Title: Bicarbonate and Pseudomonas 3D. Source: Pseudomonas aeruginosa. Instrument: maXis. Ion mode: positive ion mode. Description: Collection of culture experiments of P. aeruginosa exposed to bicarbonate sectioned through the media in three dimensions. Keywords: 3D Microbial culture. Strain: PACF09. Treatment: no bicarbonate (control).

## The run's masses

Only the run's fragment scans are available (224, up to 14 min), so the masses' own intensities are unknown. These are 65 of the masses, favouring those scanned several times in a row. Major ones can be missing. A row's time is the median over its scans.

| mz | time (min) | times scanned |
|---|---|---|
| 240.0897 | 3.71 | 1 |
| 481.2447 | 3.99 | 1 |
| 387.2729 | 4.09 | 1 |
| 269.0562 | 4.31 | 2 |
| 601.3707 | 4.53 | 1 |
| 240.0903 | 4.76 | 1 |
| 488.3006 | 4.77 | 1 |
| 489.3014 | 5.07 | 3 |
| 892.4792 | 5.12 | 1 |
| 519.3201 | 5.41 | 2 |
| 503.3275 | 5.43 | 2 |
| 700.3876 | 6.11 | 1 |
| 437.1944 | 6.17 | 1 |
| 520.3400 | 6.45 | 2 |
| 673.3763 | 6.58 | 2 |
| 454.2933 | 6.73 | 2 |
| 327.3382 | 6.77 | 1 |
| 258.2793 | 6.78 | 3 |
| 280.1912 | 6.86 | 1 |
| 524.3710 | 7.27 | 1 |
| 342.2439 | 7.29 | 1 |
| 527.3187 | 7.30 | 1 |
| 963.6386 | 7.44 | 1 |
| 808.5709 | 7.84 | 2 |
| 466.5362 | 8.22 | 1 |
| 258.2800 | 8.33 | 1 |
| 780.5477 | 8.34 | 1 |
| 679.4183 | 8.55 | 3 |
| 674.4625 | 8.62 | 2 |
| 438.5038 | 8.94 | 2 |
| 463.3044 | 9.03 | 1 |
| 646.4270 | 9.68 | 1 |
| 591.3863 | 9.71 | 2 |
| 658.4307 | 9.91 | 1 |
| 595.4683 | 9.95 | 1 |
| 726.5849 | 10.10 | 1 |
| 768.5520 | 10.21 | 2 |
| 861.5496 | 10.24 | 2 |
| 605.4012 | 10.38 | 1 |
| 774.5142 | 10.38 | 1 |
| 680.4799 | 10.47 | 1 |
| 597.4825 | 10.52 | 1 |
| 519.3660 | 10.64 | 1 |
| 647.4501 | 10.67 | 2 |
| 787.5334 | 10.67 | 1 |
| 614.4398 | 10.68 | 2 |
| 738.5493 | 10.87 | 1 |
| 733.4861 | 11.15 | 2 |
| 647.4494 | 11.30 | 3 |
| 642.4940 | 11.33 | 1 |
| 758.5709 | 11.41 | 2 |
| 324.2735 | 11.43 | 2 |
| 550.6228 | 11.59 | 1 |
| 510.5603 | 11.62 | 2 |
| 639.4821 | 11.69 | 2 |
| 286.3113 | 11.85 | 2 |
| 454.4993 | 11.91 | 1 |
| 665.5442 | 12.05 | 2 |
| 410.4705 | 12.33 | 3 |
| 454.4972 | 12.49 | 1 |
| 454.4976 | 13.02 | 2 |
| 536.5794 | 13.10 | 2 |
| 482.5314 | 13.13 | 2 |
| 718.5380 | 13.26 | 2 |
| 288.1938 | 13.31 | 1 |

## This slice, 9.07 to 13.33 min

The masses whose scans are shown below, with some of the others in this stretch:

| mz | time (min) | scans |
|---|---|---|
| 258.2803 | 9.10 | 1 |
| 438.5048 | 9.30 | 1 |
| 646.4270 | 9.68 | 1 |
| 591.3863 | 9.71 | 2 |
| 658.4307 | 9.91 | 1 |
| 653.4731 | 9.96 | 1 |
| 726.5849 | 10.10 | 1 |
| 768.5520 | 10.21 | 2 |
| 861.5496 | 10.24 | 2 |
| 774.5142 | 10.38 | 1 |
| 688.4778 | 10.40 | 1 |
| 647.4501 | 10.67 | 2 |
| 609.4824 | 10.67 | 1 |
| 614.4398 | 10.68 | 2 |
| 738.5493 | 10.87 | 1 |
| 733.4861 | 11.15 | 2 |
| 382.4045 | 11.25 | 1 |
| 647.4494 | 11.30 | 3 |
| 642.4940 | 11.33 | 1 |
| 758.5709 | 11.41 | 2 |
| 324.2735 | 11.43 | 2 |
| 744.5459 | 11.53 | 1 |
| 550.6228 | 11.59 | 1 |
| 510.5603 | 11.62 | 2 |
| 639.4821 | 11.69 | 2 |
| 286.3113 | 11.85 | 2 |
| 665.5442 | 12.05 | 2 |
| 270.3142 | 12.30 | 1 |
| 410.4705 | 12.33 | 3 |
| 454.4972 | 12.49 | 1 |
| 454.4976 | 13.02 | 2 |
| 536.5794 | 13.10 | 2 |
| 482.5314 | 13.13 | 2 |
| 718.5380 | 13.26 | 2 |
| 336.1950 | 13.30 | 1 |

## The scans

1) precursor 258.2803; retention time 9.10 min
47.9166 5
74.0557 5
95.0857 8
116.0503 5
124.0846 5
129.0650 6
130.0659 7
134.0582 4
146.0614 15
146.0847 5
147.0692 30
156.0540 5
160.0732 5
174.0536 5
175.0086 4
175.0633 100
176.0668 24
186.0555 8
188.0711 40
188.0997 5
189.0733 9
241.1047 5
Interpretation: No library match. Formula: undetermined.

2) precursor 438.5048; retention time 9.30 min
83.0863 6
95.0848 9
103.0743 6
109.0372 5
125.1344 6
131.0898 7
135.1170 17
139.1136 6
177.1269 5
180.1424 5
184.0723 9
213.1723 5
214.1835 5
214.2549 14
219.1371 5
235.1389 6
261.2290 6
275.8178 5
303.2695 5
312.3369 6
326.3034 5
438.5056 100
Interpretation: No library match. Formula: undetermined. Fragments with one fitting formula: 135.1170 C10H15+, 83.0863 C6H11+.

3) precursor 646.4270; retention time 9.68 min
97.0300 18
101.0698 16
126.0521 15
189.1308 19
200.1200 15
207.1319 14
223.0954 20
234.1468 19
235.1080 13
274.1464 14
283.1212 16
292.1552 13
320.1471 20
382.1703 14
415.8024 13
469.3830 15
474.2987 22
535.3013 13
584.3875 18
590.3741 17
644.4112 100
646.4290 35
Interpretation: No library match. Formula: undetermined. Fragments with one fitting formula: 101.0698 C4H9N2O+.

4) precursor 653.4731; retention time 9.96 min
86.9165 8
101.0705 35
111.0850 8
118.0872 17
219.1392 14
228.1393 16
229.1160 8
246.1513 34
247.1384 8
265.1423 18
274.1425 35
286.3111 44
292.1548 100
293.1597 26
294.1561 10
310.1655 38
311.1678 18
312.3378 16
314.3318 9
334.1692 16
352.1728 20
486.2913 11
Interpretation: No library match. Formula: undetermined. Fragments with one fitting formula: 118.0872 C5H12NO2+, 101.0705 C4H9N2O+.

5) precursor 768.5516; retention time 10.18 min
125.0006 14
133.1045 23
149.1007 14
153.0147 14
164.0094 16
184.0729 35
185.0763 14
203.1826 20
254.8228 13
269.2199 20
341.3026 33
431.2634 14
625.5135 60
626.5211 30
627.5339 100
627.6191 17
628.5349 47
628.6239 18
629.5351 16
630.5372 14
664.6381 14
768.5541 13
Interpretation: Ion formula probably C43H79NO8P+. Likely class: Glycerophospholipids.
Peaks: 125.0006 C2H6O4P+ | 164.0094 C4H7NO4P+ | 184.0729 C5H15NO4P+ | 341.3026 C21H41O3+ | 627.5339 C41H71O4+ loss of C2H8NO4P | 768.5541 precursor

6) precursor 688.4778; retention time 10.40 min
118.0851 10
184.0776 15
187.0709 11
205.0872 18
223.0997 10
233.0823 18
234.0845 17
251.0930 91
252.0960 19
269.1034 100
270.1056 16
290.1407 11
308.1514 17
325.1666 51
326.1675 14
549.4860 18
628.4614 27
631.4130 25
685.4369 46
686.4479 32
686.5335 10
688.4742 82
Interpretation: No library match. Formula: undetermined. Fragments with one fitting formula: 118.0851 C5H12NO2+.

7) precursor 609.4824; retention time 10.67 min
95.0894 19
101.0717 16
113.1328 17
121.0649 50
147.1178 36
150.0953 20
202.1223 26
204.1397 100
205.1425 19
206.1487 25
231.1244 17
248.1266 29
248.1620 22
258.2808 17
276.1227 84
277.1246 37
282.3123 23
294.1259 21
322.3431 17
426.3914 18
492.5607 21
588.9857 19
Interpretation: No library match. Formula: undetermined. Fragments with one fitting formula: 147.1178 C11H15+, 113.1328 C8H17+, 101.0717 C4H9N2O+.

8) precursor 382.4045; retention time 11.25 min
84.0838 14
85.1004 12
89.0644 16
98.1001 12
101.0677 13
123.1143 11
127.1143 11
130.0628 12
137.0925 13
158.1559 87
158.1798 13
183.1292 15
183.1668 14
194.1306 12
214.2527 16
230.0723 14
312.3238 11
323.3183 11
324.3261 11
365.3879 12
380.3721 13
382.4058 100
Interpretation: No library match. Formula: undetermined. Fragments with one fitting formula: 85.1004 C6H13+.

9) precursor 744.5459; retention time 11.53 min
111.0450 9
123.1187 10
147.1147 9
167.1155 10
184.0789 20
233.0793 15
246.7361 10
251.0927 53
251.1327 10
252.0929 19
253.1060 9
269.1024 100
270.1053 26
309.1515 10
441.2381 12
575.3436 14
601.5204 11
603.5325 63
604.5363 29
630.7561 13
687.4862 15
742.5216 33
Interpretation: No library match. Formula: undetermined. Fragments with one fitting formula: 111.0450 C6H7O2+.

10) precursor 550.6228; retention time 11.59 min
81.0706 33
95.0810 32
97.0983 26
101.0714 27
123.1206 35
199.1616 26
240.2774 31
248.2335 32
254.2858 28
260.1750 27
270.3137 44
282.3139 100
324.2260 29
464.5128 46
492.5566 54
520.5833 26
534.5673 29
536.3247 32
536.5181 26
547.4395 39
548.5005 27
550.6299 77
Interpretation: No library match. Formula: undetermined. Fragments with one fitting formula: 101.0714 C4H9N2O+, 81.0706 C6H9+.

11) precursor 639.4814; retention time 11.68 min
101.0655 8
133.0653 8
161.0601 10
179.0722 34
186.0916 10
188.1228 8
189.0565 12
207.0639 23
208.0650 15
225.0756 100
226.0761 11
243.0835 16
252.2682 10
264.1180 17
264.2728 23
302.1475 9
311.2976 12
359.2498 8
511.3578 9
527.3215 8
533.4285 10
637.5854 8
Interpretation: Ion formula probably C37H67O8+. This ion alone may not settle the call.
Peaks: 133.0653 C9H9O+ | 161.0601 C10H9O2+ | 207.0639 C11H11O4+ | 225.0756 C11H13O5+

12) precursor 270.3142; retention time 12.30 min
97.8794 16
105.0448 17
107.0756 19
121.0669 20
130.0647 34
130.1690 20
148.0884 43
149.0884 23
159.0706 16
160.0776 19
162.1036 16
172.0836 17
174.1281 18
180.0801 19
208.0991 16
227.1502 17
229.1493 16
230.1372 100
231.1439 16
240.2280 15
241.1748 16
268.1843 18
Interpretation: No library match. Formula: undetermined.

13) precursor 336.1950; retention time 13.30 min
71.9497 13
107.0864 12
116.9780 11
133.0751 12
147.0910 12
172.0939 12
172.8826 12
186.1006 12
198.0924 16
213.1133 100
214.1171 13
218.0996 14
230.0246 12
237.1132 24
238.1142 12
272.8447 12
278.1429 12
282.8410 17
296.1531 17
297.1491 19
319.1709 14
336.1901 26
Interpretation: Ion formula probably C18H22N7+. A better scan would help confirm this. Some main peaks are unassigned, so the spectrum may be mixed.

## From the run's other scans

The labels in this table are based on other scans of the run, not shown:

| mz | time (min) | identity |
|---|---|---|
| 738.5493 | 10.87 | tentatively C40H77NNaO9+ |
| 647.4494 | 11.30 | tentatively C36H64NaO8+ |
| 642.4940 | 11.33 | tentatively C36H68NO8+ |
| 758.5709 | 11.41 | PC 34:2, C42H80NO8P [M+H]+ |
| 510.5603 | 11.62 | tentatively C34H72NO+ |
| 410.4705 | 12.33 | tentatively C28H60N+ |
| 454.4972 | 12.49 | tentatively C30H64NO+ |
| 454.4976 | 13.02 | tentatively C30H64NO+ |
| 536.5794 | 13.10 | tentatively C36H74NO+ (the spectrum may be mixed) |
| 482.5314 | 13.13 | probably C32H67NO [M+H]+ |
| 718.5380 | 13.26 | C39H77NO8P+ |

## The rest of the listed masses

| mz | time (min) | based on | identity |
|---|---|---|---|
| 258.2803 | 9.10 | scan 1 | unknown |
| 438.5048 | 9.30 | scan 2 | unknown |
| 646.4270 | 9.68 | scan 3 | unknown |
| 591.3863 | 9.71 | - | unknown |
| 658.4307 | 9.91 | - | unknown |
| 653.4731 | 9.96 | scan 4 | unknown |
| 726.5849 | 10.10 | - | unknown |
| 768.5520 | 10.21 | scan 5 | tentatively C43H79NO8P+ |
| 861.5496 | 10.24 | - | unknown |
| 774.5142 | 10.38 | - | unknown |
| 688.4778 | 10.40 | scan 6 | unknown |
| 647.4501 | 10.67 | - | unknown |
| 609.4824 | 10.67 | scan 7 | unknown |
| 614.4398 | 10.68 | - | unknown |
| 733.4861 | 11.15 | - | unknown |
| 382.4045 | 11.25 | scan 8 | unknown |
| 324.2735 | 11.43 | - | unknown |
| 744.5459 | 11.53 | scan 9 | unknown |
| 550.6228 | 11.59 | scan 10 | unknown |
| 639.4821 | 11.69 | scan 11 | tentatively C37H67O8+ |
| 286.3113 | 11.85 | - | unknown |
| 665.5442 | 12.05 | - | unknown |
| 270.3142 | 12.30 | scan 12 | unknown |
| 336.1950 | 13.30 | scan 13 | tentatively C18H22N7+ (the spectrum may be mixed) |